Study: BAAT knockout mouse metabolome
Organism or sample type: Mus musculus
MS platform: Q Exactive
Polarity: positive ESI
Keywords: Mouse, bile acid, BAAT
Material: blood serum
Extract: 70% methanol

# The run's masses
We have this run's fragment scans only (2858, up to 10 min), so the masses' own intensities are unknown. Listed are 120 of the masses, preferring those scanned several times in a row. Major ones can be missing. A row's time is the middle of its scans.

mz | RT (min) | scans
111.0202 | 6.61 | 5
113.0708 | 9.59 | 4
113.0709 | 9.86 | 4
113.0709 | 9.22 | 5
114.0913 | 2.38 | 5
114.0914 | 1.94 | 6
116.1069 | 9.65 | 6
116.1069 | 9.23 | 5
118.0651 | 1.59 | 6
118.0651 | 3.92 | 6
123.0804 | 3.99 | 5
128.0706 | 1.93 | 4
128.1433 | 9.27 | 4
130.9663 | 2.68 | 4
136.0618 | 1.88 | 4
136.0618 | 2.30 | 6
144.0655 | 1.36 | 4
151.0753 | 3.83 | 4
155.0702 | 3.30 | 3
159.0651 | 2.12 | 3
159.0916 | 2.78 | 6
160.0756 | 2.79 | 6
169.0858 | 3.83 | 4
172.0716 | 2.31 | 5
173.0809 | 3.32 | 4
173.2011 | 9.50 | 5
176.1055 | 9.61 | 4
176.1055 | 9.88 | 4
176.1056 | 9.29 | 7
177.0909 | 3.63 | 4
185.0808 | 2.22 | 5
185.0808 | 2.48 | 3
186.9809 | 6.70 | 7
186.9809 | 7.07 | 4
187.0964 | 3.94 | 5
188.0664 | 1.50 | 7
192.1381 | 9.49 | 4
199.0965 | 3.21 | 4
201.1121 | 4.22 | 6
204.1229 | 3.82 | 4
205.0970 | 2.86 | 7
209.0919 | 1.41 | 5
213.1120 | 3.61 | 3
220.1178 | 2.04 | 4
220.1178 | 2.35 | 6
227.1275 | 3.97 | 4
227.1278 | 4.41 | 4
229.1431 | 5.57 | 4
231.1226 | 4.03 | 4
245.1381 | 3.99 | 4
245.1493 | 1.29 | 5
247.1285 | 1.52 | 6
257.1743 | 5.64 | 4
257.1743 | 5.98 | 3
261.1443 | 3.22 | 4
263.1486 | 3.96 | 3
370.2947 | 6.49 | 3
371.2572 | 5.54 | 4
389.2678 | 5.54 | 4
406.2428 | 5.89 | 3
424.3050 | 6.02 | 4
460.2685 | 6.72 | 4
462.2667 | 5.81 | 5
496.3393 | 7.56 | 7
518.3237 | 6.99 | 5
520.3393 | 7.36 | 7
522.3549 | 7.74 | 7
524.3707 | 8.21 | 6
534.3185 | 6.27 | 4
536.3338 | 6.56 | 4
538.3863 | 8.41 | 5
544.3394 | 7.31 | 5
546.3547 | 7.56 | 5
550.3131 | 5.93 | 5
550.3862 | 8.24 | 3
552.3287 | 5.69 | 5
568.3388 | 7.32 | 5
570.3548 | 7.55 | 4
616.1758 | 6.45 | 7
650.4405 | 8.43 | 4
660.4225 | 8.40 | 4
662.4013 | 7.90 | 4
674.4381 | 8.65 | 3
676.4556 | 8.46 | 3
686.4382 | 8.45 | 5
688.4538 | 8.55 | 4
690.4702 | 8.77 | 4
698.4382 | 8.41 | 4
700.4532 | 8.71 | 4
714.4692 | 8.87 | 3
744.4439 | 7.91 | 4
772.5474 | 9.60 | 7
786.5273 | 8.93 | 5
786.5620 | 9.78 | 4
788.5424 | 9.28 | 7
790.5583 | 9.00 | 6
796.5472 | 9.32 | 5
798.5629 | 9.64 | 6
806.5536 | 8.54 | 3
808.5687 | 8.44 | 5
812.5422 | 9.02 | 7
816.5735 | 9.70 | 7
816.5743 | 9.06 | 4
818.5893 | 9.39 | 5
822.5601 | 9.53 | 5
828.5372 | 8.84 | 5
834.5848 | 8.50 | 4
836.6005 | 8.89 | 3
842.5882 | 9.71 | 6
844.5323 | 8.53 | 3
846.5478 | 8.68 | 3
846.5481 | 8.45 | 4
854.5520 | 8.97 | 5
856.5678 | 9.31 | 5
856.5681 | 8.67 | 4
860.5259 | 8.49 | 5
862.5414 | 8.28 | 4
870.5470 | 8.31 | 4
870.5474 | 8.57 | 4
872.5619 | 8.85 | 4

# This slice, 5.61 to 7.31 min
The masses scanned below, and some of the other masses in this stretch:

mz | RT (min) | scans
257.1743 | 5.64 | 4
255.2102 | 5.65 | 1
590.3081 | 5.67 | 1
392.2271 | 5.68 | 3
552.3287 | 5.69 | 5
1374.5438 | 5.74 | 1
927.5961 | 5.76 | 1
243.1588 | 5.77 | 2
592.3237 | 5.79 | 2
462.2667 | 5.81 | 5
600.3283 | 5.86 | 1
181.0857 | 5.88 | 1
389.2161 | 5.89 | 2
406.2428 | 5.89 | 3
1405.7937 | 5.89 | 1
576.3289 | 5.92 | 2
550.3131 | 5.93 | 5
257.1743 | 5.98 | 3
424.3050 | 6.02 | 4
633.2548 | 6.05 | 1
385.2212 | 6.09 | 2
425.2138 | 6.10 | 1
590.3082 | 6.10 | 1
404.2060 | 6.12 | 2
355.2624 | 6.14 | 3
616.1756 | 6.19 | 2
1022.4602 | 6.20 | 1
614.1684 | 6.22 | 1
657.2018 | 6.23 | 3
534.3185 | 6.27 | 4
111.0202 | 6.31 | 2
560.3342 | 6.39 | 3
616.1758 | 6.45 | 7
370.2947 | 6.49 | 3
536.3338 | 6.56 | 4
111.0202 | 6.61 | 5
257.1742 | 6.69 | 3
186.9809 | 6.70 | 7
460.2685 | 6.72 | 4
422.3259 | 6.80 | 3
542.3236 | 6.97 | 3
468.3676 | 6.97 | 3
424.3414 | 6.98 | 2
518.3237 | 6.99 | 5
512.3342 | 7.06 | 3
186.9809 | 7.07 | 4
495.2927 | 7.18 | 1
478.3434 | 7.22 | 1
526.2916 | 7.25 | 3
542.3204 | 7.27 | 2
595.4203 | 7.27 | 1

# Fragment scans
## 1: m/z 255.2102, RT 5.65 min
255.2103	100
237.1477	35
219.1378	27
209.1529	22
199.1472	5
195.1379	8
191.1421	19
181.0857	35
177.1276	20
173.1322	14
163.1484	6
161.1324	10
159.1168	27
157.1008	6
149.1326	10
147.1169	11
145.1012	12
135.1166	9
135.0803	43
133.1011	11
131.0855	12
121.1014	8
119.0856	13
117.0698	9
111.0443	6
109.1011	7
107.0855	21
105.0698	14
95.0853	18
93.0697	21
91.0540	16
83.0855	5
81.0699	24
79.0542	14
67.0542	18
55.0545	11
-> Tentative composition C19H27+. May be an in-source fragment.
Fragment ions: 55.0545 = C4H7+ | 67.0542 = C5H7+ | 79.0542 = C6H7+ | 81.0699 = C6H9+ | 83.0855 = C6H11+ | 91.0540 = C7H7+ | 93.0697 = C7H9+ | 95.0853 = C7H11+ | 105.0698 = C8H9+ | 107.0855 = C8H11+ | 109.1011 = C8H13+ | 117.0698 = C9H9+ | 119.0856 = C9H11+ | 121.1014 = C9H13+ | 131.0855 = C10H11+ | 133.1011 = C10H13+ | 135.1166 = C10H15+ | 145.1012 = C11H13+ | 147.1169 = C11H15+ | 149.1326 = C11H17+ | 157.1008 = C12H13+ loss of C7H14 | 159.1168 = C12H15+ loss of C7H12 | 161.1324 = C12H17+ loss of C7H10 | 163.1484 = C12H19+ loss of C7H8 | 173.1322 = C13H17+ loss of C6H10 | 199.1472 = C15H19+ loss of C4H8 | 255.2103 = C19H27+ (precursor)

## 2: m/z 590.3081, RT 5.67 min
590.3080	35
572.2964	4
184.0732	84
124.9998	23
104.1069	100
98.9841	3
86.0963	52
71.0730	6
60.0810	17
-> Tentative composition C28H49NO10P+.
Fragment ions: 60.0810 = C3H10N+ | 86.0963 = C5H12N+ | 104.1069 = C5H14NO+ | 124.9998 = C2H6O4P+ | 184.0732 = C5H15NO4P+ | 572.2964 = C28H47NO9P+ loss of H2O | 590.3080 = C28H49NO10P+ (precursor)

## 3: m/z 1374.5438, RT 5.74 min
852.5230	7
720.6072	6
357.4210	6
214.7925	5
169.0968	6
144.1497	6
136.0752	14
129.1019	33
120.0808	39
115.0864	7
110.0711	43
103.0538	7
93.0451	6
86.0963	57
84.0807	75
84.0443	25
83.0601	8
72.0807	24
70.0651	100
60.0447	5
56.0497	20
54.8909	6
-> Fragments with one fitting formula: 169.0968 C8H13N2O2+, 144.1497 C7H18N3+, 136.0752 C8H10NO+, 129.1019 C6H13N2O+, 120.0808 C8H10N+, 115.0864 C5H11N2O+, 110.0711 C5H8N3+, 103.0538 C8H7+, 93.0451 C5H5N2+, 86.0963 C5H12N+, 84.0807 C5H10N+, 84.0443 C4H6NO+, 83.0601 C4H7N2+, 72.0807 C4H10N+, 70.0651 C4H8N+, 60.0447 C2H6NO+, 56.0497 C3H6N+. Commonly read as 120.0808 (phenylalanine immonium), 110.0711 (histidine immonium), 86.0963 (leucine or isoleucine immonium), though other structures fit.

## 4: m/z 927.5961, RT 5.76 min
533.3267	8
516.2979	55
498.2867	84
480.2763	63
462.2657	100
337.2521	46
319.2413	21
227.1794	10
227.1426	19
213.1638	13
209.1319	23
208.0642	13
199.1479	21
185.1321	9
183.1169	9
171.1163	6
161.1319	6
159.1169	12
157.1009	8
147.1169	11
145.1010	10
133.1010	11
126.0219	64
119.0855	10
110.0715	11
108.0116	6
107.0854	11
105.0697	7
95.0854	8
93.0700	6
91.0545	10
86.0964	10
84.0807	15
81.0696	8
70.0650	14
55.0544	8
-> Fragments with one fitting formula: 171.1163 C13H15+, 161.1319 C12H17+, 159.1169 C12H15+, 157.1009 C12H13+, 147.1169 C11H15+, 145.1010 C11H13+, 133.1010 C10H13+, 119.0855 C9H11+, 110.0715 C5H8N3+, 107.0854 C8H11+, 105.0697 C8H9+, 95.0854 C7H11+, 93.0700 C7H9+, 91.0545 C7H7+, 86.0964 C5H12N+, 84.0807 C5H10N+, 81.0696 C6H9+, 70.0650 C4H8N+, 55.0544 C4H7+.

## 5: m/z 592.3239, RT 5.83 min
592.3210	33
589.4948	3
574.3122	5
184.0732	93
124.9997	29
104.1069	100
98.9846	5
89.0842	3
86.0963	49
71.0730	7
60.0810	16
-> [M+H]+ of C28H50NO10P; a weak lead is 2-(prostaglandin H2)-glycero-3-phosphocholine, CCCCCC(O)C=CC1C2CC(OO2)C1CC=CCCCC(=O)OC(CO)COP(=O)([O-])OCC[N+](C)(C)C or something close to it.
Structure candidates for C28H50NO10P [M+H]+, most likely first: 2-(prostaglandin H2)-glycero-3-phosphocholine, CCCCCC(O)C=CC1C2CC(OO2)C1CC=CCCCC(=O)OC(CO)COP(=O)([O-])OCC[N+](C)(C)C (16%) | 2-(prostaglandin E2)-glycero-3-phosphocholine, CCCCCC(O)C=CC1C(O)CC(=O)C1CC=CCCCC(=O)OC(CO)COP(=O)([O-])OCC[N+](C)(C)C (12%) | none of these (72%)
Fragment ions: 60.0810 = C3H10N+ | 86.0963 = C5H12N+ | 98.9846 = H4O4P+ | 104.1069 = C5H14NO+ | 124.9997 = C2H6O4P+ | 184.0732 = C5H15NO4P+ | 574.3122 = C28H49NO9P+ loss of H2O | 592.3210 = C28H51NO10P+ (precursor)

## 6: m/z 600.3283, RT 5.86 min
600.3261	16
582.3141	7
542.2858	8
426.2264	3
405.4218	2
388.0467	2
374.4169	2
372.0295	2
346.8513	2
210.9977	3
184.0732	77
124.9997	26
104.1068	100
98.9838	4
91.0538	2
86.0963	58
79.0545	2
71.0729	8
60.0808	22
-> C30H51NO9P+; most likely C30H50NO9P as [M+H]+. No structure assigned. Likely class: Glycerophospholipids.
Fragment ions: 60.0808 = C3H10N+ | 86.0963 = C5H12N+ | 98.9838 = H4O4P+ | 104.1068 = C5H14NO+ | 124.9997 = C2H6O4P+ | 184.0732 = C5H15NO4P+ | 542.2858 = C27H45NO8P+ loss of C3H6O | 600.3261 = C30H51NO9P+ (precursor)

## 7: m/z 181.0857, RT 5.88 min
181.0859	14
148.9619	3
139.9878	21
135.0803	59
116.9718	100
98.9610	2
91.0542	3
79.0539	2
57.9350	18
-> Tentative composition C10H13O3+. Much of the strong signal is not assigned to this ion.

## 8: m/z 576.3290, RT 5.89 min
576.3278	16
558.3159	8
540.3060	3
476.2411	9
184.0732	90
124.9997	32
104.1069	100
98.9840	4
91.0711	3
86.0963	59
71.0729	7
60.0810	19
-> C28H51NO9P+; most likely C28H50NO9P as [M+H]+. No structure assigned.
Fragment ions: 60.0810 = C3H10N+ | 86.0963 = C5H12N+ | 98.9840 = H4O4P+ | 104.1069 = C5H14NO+ | 124.9997 = C2H6O4P+ | 184.0732 = C5H15NO4P+ | 476.2411 = C22H39NO8P+ | 576.3278 = C28H51NO9P+ (precursor)

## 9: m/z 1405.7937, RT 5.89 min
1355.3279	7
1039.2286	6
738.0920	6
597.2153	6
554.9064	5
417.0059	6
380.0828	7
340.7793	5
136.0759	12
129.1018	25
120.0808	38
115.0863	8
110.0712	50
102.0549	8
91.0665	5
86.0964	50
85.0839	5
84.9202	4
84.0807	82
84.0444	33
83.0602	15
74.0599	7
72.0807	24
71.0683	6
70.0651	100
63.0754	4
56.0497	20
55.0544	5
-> Fragments with one fitting formula: 136.0759 C8H10NO+, 129.1018 C6H13N2O+, 120.0808 C8H10N+, 115.0863 C5H11N2O+, 110.0712 C5H8N3+, 102.0549 C4H8NO2+, 86.0964 C5H12N+, 84.0807 C5H10N+, 84.0444 C4H6NO+, 83.0602 C4H7N2+, 74.0599 C3H8NO+, 72.0807 C4H10N+, 70.0651 C4H8N+, 56.0497 C3H6N+, 55.0544 C4H7+. Commonly read as 120.0808 (phenylalanine immonium), 110.0712 (histidine immonium), 86.0964 (leucine or isoleucine immonium), though other structures fit.

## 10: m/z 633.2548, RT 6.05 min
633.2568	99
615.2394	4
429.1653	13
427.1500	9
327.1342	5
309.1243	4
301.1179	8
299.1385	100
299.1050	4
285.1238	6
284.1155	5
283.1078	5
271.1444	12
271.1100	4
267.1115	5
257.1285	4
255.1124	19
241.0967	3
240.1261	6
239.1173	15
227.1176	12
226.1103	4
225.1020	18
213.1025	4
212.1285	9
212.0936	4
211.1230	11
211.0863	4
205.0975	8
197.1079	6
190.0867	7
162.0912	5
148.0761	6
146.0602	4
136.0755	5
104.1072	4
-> Tentative composition C33H37N4O9+. This spectrum alone may not be enough to confirm it.
Fragment ions: 136.0755 = C8H10NO+ | 146.0602 = C9H8NO+ | 148.0761 = C9H10NO+ | 162.0912 = C10H12NO+ | 190.0867 = C11H12NO2+ | 197.1079 = C13H13N2+ | 205.0975 = C11H13N2O2+ | 211.1230 = C14H15N2+ | 212.1285 = C11H18NO3+ | 213.1025 = C13H13N2O+ | 225.1020 = C14H13N2O+ | 227.1176 = C14H15N2O+ | 239.1173 = C15H15N2O+ | 255.1124 = C15H15N2O2+ | 257.1285 = C15H17N2O2+ | 271.1444 = C16H19N2O2+ | 283.1078 = C16H15N2O3+ | 285.1238 = C16H17N2O3+ | 299.1385 = C17H19N2O3+ | 301.1179 = C16H17N2O4+ | 327.1342 = C18H19N2O4+ | 427.1500 = C22H23N2O7+ | 429.1653 = C22H25N2O7+ | 633.2568 = C33H37N4O9+ (precursor)

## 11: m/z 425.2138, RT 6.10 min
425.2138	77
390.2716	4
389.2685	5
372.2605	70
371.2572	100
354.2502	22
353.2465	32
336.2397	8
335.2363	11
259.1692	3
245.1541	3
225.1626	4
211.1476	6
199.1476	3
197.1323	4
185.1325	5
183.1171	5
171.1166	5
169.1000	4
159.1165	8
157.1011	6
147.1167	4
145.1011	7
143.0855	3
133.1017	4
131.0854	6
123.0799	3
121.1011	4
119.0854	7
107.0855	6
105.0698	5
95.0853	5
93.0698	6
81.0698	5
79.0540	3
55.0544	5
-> Ion formula C20H34NaO8+; adduct and structure open. Another ion of the same compound would help confirm this. Much of the strong signal is not assigned to this ion.

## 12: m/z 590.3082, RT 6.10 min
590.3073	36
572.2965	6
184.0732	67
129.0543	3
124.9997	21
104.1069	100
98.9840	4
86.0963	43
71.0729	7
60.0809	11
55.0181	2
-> Tentative composition C28H49NO10P+.
Fragment ions: 60.0809 = C3H10N+ | 86.0963 = C5H12N+ | 104.1069 = C5H14NO+ | 124.9997 = C2H6O4P+ | 184.0732 = C5H15NO4P+ | 572.2965 = C28H47NO9P+ loss of H2O | 590.3073 = C28H49NO10P+ (precursor)

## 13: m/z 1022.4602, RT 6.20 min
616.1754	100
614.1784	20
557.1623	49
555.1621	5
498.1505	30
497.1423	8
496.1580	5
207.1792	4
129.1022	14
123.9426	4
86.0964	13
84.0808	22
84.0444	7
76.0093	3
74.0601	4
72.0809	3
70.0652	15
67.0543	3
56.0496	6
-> Fragments with one fitting formula: 129.1022 C6H13N2O+, 86.0964 C5H12N+, 84.0808 C5H10N+, 84.0444 C4H6NO+, 70.0652 C4H8N+, 56.0496 C3H6N+. Commonly read as 84.0808 (lysine or pipecolate immonium), 70.0652 (proline immonium), though other structures fit.

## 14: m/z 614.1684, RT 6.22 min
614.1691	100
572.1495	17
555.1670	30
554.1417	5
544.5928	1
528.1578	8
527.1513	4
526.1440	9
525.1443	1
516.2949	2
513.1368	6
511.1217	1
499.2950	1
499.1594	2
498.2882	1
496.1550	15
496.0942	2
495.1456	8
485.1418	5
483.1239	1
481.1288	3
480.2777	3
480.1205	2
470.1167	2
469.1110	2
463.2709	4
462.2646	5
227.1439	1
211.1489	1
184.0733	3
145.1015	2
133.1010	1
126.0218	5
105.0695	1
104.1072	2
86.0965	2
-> Fragments with one fitting formula: 145.1015 C11H13+, 104.1072 C5H14NO+, 86.0965 C5H12N+.

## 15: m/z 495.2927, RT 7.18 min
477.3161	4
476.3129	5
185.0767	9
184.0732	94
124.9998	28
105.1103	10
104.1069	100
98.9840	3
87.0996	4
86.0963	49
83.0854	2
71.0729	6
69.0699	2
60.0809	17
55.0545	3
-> Fragments with one fitting formula: 104.1069 C5H14NO+, 86.0963 C5H12N+, 60.0809 C3H10N+. Commonly read as 104.1069 (choline), though other structures fit.

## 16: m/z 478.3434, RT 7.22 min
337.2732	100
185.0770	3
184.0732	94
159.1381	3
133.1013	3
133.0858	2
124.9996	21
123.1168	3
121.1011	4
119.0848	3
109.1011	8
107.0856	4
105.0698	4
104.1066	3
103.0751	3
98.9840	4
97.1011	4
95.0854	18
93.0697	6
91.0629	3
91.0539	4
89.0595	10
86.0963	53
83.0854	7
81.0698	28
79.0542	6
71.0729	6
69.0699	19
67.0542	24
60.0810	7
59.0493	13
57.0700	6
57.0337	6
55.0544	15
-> Fragments with one fitting formula: 109.1011 C8H13+, 95.0854 C7H11+, 93.0697 C7H9+, 89.0595 C4H9O2+, 86.0963 C5H12N+, 83.0854 C6H11+, 81.0698 C6H9+, 79.0542 C6H7+, 69.0699 C5H9+, 67.0542 C5H7+, 60.0810 C3H10N+, 59.0493 C3H7O+, 57.0700 C4H9+, 57.0337 C3H5O+, 55.0544 C4H7+.

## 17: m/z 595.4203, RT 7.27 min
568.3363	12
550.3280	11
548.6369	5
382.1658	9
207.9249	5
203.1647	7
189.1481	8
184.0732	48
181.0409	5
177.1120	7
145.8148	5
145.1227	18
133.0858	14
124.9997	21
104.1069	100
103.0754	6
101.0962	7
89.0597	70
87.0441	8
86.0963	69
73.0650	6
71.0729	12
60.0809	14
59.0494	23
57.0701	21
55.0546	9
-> Fragments with one fitting formula: 145.1227 C8H17O2+, 133.0858 C6H13O3+, 104.1069 C5H14NO+, 103.0754 C5H11O2+, 101.0962 C6H13O+, 89.0597 C4H9O2+, 87.0441 C4H7O2+, 86.0963 C5H12N+, 73.0650 C4H9O+, 60.0809 C3H10N+, 59.0494 C3H7O+, 57.0701 C4H9+, 55.0546 C4H7+. Commonly read as 104.1069 (choline), 89.0597 (polyethylene glycol unit), though other structures fit.

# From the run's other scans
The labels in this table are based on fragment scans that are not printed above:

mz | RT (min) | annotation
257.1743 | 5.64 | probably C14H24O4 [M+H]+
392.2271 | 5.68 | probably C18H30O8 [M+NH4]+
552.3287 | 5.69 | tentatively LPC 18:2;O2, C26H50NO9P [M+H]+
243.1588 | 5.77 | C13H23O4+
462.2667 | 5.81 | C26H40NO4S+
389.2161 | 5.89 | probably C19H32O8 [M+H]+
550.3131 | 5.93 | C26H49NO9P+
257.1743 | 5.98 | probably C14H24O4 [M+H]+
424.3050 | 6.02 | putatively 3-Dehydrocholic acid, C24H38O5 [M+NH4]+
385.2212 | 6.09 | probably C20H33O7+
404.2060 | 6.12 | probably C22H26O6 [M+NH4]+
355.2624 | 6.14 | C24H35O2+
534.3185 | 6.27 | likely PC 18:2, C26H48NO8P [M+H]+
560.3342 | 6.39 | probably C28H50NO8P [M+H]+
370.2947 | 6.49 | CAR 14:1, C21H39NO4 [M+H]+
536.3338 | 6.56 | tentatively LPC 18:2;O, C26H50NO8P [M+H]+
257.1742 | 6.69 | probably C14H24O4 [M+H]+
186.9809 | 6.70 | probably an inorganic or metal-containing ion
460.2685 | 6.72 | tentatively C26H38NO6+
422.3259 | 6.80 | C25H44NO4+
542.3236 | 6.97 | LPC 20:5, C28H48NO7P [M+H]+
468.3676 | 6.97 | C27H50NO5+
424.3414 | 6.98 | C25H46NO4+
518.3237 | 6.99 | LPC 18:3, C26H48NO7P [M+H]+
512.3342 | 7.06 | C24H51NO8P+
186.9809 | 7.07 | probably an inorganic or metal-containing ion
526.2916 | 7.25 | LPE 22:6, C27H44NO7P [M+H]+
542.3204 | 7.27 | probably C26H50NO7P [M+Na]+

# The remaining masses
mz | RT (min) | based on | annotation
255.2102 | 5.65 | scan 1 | tentatively C19H27+
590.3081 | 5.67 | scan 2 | tentatively C28H49NO10P+
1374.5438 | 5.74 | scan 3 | unknown
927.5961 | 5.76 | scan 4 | unknown
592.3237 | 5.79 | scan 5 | tentatively 2-(prostaglandin H2)-glycero-3-phosphocholine or an isomer, C28H50NO10P [M+H]+
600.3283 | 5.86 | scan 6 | probably C30H50NO9P [M+H]+
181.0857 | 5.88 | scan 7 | tentatively C10H13O3+ (the spectrum may be mixed)
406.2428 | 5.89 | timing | probably [M+NH4]+ of the molecule that gives 389.2161 (C19H32O8)
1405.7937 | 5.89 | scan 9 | unknown
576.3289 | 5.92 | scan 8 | probably C28H50NO9P [M+H]+
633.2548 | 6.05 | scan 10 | tentatively C33H37N4O9+
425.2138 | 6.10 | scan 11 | probably C20H34NaO8+ (the spectrum may be mixed)
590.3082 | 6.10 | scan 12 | tentatively C28H49NO10P+
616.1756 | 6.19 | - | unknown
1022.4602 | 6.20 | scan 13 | unknown
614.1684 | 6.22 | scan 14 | unknown
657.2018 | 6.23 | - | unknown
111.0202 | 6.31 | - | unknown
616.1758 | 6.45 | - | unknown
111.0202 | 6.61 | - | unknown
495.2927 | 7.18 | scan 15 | unknown
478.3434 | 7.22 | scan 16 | unknown
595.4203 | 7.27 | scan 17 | unknown

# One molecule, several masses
- At 5.89 min, 2 masses probably come from one molecule, C19H32O8: 389.2161 [M+H]+ and 406.2428 [M+NH4]+.